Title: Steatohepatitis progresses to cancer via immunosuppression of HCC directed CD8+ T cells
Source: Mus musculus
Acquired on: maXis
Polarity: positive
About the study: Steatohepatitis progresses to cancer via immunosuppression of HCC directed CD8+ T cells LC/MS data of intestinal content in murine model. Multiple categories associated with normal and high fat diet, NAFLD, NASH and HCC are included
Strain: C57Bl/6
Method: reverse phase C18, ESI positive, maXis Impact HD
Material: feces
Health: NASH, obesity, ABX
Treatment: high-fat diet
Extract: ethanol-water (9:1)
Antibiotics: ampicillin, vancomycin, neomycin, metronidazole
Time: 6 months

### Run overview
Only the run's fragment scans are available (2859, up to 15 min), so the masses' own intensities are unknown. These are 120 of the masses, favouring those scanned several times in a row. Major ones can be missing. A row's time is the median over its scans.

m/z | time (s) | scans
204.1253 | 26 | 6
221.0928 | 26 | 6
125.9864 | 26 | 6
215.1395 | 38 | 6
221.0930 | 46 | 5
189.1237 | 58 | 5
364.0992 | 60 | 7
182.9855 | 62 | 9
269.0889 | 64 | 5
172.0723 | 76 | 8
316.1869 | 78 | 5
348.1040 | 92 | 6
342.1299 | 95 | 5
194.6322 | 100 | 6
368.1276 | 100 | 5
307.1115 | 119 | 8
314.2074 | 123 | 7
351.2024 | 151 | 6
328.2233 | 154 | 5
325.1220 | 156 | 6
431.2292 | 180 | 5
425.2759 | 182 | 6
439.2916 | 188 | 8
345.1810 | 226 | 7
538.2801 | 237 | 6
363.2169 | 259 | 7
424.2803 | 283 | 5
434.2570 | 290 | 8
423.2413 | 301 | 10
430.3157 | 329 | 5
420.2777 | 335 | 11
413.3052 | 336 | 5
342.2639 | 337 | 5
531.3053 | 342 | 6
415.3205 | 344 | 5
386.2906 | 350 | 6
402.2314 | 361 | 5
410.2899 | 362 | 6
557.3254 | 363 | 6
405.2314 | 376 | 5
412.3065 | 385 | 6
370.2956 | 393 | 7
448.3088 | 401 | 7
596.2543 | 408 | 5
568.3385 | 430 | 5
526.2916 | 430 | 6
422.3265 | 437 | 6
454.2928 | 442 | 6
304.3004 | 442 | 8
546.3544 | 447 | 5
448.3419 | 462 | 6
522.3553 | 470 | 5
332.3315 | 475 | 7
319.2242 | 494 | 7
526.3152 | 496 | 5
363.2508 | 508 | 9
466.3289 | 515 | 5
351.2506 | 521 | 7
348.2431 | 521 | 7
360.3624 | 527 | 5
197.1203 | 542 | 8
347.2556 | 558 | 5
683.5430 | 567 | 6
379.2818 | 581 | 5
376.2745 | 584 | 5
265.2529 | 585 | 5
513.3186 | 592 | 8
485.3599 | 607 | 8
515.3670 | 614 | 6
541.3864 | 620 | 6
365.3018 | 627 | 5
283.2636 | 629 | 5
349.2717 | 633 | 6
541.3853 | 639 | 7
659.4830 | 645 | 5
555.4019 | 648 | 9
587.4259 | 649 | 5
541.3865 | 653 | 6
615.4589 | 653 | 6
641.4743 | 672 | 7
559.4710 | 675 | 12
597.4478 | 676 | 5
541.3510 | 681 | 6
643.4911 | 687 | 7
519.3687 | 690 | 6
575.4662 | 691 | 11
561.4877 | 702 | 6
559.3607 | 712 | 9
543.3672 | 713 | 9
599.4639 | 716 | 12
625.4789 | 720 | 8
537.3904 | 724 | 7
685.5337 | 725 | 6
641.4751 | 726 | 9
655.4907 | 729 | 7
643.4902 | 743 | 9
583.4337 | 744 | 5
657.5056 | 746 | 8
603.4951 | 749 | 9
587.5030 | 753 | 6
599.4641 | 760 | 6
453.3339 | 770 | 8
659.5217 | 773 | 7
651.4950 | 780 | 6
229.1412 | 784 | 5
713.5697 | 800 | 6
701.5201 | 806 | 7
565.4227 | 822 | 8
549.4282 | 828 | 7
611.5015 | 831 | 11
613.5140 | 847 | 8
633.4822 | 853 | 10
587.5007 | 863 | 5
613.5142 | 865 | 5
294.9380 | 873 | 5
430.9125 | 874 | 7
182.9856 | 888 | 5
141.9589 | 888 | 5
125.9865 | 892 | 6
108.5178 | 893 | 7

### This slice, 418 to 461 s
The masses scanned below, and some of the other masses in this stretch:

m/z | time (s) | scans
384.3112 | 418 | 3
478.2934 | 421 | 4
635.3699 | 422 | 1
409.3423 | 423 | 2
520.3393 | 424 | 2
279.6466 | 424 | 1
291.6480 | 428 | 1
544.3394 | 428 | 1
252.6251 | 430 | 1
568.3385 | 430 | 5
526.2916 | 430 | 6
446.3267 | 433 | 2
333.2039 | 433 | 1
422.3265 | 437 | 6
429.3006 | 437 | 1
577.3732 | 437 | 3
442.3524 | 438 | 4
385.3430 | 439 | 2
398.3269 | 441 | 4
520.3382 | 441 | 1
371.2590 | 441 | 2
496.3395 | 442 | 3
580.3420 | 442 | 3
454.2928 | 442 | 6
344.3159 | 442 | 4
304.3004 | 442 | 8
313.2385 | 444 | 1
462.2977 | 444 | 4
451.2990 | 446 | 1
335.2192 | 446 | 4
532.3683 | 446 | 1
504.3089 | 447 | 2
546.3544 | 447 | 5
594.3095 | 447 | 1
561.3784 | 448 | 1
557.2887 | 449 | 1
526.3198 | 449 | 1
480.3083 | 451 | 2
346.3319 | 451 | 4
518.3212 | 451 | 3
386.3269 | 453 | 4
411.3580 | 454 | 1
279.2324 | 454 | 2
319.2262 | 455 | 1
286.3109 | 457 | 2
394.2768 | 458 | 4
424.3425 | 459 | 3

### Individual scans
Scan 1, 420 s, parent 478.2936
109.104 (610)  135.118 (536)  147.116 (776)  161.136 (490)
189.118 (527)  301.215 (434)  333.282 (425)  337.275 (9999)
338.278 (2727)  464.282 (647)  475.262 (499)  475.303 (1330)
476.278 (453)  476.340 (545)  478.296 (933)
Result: [M+H]+ of LPE 18:2, C23H44NO7P (rule-based lipid annotation). The chain is known only by its carbons and double bonds.
Assigned peaks:
- m/z 478.296 C23H45NO7P+ (precursor)
- m/z 337.275 C21H37O3+
- m/z 147.116 C11H15+
- m/z 135.118 C10H15+

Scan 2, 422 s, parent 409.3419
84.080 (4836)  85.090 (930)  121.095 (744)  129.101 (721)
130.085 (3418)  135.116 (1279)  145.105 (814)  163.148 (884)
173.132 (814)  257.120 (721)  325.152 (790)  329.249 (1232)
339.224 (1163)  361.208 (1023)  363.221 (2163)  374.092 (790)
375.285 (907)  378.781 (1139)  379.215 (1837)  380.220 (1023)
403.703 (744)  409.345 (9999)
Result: The ion is C24H45N2O3+. This scan alone may not settle the call.

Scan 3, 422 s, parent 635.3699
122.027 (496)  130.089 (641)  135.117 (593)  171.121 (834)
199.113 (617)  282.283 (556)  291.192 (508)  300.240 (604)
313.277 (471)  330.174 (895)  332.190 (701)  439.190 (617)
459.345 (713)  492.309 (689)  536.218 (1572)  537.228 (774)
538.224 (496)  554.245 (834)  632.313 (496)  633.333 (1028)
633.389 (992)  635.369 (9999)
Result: Fragments with one fitting formula: 135.117 C10H15+.

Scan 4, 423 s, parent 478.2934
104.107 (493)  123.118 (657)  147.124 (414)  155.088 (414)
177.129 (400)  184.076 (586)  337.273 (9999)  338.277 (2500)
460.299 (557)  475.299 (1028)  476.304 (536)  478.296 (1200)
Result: The ion is C23H45NO7P+. Estimated probability 0.99. Class: Glycerophospholipids.
Assigned peaks:
- m/z 478.296 C23H45NO7P+ (precursor)
- m/z 337.273 C21H37O3+
- m/z 184.076 C12H10NO+
- m/z 123.118 C9H15+
- m/z 104.107 C5H14NO+

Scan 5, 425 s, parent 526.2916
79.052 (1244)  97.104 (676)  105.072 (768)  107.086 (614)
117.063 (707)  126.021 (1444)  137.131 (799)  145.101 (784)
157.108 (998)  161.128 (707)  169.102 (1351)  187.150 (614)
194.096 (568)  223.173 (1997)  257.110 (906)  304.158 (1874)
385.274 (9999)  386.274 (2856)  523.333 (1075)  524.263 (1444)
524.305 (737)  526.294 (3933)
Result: LPE 22:6, C27H44NO7P, [M+H]+; lysophosphatidylethanolamine by its class-specific fragments.
Assigned peaks:
- m/z 526.294 C27H45NO7P+ (precursor)
- m/z 385.274 C25H37O3+
- m/z 194.096 C14H12N+
- m/z 169.102 C13H13+
- m/z 145.101 C11H13+
- m/z 107.086 C8H11+

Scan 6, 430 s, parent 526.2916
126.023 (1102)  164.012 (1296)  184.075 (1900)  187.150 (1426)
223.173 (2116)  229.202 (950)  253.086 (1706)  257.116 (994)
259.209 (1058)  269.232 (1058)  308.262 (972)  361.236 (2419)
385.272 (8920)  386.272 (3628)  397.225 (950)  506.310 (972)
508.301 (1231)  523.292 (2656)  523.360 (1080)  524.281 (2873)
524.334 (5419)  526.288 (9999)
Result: Formula only (level 4): ion C27H45NO7P+; adduct uncertain.
Assigned peaks:
- m/z 526.288 C27H45NO7P+ (precursor)
- m/z 397.225 C24H31NO4+•
- m/z 257.116 C16H17O3+
- m/z 253.086 C16H13O3+

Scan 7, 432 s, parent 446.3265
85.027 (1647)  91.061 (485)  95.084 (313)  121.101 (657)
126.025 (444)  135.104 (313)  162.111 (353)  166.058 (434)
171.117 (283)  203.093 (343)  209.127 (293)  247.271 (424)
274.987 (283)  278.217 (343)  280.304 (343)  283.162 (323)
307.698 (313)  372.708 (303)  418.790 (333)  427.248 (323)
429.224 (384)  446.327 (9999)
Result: Ion formula probably C27H44NO4+.

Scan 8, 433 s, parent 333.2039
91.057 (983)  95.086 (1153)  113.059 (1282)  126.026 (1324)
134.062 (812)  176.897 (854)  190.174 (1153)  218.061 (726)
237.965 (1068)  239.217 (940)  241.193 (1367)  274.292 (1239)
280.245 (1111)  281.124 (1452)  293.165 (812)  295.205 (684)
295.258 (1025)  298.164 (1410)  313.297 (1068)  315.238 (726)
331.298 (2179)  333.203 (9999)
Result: Ion formula probably C18H30NaO4+. This scan alone may not settle the call.

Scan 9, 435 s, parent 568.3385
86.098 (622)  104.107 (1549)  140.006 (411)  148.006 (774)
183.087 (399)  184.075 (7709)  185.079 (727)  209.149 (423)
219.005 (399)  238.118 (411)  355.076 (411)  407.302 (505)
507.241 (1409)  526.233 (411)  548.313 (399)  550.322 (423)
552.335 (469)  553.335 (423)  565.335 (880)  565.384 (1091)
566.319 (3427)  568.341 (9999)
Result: lysophosphatidylcholine; LPC 22:6; C30H50NO7P; [M+H]+.
Assigned peaks:
- m/z 568.341 C30H51NO7P+ (precursor)
- m/z 219.005 C7H8O6P+
- m/z 104.107 C5H14NO+

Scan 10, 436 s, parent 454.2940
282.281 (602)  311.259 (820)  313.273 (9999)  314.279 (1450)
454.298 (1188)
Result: Fragments are those of a lysophosphatidylethanolamine. Mass fits LPE 16:0, C21H44NO7P, as [M+H]+.
Assigned peaks:
- m/z 454.298 C21H45NO7P+ (precursor)
- m/z 313.273 C19H37O3+
- m/z 311.259 C19H35O3+

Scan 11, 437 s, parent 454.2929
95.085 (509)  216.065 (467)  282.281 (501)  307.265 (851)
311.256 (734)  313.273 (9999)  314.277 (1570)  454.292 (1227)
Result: [M+H]+ of LPE 16:0, C21H44NO7P (rule-based lipid annotation).
Assigned peaks:
- m/z 454.292 C21H45NO7P+ (precursor)
- m/z 313.273 C19H37O3+
- m/z 95.085 C7H11+

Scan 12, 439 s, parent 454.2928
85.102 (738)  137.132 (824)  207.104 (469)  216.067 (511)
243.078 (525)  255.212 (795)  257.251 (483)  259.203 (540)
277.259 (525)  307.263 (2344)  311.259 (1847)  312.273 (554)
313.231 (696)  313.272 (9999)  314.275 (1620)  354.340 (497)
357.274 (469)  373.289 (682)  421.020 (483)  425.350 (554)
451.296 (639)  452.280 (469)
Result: Level 3: LPE 16:0 | C21H44NO7P | [M+H]+. Branching and the place of the chain on the backbone are not determined.
Assigned peaks:
- m/z 307.263 C20H35O2+
- m/z 243.078 C11H16O4P+
- m/z 137.132 C10H17+
- m/z 85.102 C6H13+

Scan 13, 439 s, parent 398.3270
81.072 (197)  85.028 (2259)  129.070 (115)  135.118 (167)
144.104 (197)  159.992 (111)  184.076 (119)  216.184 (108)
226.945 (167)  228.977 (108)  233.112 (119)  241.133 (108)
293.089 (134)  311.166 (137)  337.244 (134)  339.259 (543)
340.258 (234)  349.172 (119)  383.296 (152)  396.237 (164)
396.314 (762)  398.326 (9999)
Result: The ion is C23H44NO4+. Estimated probability 0.96. Class: Fatty Acyls.
Assigned peaks:
- m/z 398.326 C23H44NO4+ (precursor)
- m/z 129.070 C10H9+
- m/z 85.028 C4H5O2+

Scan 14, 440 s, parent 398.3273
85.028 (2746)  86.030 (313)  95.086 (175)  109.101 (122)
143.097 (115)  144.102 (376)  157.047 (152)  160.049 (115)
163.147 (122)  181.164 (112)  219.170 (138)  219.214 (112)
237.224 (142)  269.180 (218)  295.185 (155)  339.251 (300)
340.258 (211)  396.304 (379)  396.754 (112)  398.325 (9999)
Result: CAR 16:1, C23H43NO4, [M+H]+; acylcarnitine by its class-specific fragments.
Assigned peaks:
- m/z 398.325 C23H44NO4+ (precursor)
- m/z 163.147 C12H19+
- m/z 144.102 C7H14NO2+
- m/z 109.101 C8H13+
- m/z 95.086 C7H11+
- m/z 85.028 C4H5O2+

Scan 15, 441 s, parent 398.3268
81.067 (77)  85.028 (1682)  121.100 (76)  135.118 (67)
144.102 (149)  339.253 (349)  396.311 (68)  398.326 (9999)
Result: Ion C23H44NO4+, likely [M]+ of C23H44NO4; structure open. Estimated probability 0.99. Class: Fatty Acyls.
Assigned peaks:
- m/z 398.326 C23H44NO4+ (precursor)
- m/z 339.253 C20H35O4+
- m/z 144.102 C7H14NO2+
- m/z 121.100 C9H13+
- m/z 85.028 C4H5O2+

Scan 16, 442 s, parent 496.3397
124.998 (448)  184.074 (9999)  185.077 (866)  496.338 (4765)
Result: Lipid: LPC 16:0 (C24H50NO7P, [M+H]+).
Assigned peaks:
- m/z 496.338 C24H51NO7P+ (precursor)
- m/z 184.074 C5H15NO4P+

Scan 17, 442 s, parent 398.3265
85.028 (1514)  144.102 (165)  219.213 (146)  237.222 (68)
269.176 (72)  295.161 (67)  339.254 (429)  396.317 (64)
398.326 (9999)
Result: Lipid: CAR 16:1 (C23H43NO4, [M+H]+). Double-bond position and branching are not determined.
Assigned peaks:
- m/z 398.326 C23H44NO4+ (precursor)
- m/z 339.254 C20H35O4+
- m/z 269.176 C15H25O4+
- m/z 144.102 C7H14NO2+
- m/z 85.028 C4H5O2+

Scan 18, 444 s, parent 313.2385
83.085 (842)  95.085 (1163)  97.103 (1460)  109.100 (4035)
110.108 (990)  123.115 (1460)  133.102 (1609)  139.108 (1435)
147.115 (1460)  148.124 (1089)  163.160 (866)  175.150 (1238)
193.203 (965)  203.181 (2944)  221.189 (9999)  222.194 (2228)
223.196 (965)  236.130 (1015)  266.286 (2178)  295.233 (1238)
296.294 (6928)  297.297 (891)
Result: Ion formula probably C18H33O4+. This scan alone may not settle the call.

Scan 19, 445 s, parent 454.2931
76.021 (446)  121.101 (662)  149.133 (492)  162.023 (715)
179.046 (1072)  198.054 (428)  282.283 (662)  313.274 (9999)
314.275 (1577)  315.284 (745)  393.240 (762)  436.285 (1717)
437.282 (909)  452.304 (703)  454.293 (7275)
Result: Lipid: LPE 16:0 (C21H44NO7P, [M+H]+).
Assigned peaks:
- m/z 454.293 C21H45NO7P+ (precursor)
- m/z 393.240 C19H38O6P+
- m/z 313.274 C19H37O3+
- m/z 179.046 C6H12O4P+
- m/z 149.133 C11H17+
- m/z 121.101 C9H13+

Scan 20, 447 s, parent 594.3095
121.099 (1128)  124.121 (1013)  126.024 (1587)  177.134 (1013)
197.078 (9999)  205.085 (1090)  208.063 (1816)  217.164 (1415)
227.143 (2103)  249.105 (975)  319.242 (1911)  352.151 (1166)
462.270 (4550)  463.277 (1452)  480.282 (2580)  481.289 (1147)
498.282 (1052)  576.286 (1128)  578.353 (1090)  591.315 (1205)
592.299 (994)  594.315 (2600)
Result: No confident match or formula.

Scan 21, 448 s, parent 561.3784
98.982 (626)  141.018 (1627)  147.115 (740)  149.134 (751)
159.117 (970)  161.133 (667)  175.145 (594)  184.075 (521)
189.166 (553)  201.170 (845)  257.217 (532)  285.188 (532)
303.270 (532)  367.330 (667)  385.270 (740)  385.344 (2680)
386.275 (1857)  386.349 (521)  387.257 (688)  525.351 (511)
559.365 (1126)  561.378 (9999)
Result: Fragments with one fitting formula: 159.117 C12H15+, 141.018 C6H5O4+.

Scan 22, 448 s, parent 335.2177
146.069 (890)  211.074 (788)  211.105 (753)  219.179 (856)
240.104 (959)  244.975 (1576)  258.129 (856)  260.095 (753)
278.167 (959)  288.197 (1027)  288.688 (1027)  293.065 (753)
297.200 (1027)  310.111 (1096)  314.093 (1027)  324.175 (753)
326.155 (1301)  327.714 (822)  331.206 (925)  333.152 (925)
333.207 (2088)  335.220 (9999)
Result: Ion formula probably C18H32NaO4+. This ion alone may not settle the call.

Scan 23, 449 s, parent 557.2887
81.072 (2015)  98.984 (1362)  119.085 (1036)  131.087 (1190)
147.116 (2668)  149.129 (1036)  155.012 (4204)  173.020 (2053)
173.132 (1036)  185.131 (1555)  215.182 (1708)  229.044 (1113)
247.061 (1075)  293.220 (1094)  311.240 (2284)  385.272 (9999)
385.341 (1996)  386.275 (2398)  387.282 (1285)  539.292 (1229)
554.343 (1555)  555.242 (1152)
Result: Ion formula probably C28H46O9P+. This scan alone may not settle the call.

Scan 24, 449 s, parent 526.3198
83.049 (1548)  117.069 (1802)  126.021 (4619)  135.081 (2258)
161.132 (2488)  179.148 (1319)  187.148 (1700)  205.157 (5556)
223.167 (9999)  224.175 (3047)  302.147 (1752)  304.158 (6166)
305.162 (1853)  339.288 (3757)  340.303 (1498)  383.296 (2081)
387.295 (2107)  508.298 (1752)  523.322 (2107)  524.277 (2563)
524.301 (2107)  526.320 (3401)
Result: Fragments with one fitting formula: 161.132 C12H17+, 135.081 C9H11O+.

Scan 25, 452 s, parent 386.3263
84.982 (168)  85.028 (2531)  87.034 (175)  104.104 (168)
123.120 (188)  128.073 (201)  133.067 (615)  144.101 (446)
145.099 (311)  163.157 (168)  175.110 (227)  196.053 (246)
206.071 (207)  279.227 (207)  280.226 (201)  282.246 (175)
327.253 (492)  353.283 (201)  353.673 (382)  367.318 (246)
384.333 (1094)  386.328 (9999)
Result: Lipid: CAR 15:0 (C22H43NO4, [M+H]+).
Assigned peaks:
- m/z 386.328 C22H44NO4+ (precursor)
- m/z 327.253 C19H35O4+
- m/z 144.101 C7H14NO2+
- m/z 85.028 C4H5O2+

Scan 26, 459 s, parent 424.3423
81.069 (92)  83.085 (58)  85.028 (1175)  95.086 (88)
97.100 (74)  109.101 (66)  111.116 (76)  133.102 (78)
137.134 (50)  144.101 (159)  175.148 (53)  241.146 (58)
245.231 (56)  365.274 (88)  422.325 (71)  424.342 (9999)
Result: The ion is C25H46NO4+. Estimated probability 1.00. Class: Fatty Acyls.
Assigned peaks:
- m/z 424.342 C25H46NO4+ (precursor)
- m/z 175.148 C13H19+
- m/z 144.101 C7H14NO2+
- m/z 111.116 C8H15+
- m/z 109.101 C8H13+
- m/z 97.100 C7H13+
- m/z 95.086 C7H11+
- m/z 85.028 C4H5O2+
- m/z 83.085 C6H11+
- m/z 81.069 C6H9+

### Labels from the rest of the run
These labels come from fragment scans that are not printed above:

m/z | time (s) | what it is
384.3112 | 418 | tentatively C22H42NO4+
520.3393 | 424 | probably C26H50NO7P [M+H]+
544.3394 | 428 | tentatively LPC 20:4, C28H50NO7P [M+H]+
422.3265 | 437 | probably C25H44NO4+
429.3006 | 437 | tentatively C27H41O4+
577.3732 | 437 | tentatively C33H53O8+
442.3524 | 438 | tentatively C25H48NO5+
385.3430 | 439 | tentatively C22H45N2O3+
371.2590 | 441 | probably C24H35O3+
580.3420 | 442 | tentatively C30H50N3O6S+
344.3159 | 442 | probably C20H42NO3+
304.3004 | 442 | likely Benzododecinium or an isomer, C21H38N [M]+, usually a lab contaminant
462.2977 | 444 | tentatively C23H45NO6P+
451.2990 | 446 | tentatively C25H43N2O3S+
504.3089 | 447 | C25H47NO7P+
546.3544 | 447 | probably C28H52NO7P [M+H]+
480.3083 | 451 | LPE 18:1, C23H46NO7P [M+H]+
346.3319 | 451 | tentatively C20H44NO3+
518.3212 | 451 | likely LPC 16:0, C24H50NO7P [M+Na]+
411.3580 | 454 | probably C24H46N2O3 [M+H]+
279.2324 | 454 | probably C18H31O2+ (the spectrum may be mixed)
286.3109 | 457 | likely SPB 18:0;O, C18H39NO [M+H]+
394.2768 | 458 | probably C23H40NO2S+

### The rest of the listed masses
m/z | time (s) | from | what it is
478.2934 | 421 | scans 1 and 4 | LPE 18:2, C23H44NO7P [M+H]+
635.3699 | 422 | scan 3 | unknown
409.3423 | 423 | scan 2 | probably C24H45N2O3+
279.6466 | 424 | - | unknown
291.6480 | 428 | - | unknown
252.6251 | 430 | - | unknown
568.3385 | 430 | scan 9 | LPC 22:6, C30H50NO7P [M+H]+
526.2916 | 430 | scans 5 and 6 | LPE 22:6, C27H44NO7P [M+H]+
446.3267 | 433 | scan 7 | tentatively C27H44NO4+
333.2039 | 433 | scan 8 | tentatively C18H30NaO4+
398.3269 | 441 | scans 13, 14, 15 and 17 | CAR 16:1, C23H43NO4 [M+H]+
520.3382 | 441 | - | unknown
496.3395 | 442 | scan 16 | LPC 16:0, C24H50NO7P [M+H]+
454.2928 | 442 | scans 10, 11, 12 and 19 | LPE 16:0, C21H44NO7P [M+H]+
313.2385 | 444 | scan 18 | tentatively C18H33O4+
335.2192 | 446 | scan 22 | tentatively C18H32NaO4+
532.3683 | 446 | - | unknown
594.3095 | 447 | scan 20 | unknown
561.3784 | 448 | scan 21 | unknown
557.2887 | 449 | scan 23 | tentatively C28H46O9P+
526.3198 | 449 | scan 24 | unknown
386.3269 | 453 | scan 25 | CAR 15:0, C22H43NO4 [M+H]+
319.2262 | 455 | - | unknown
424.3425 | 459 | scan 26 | C25H46NO4+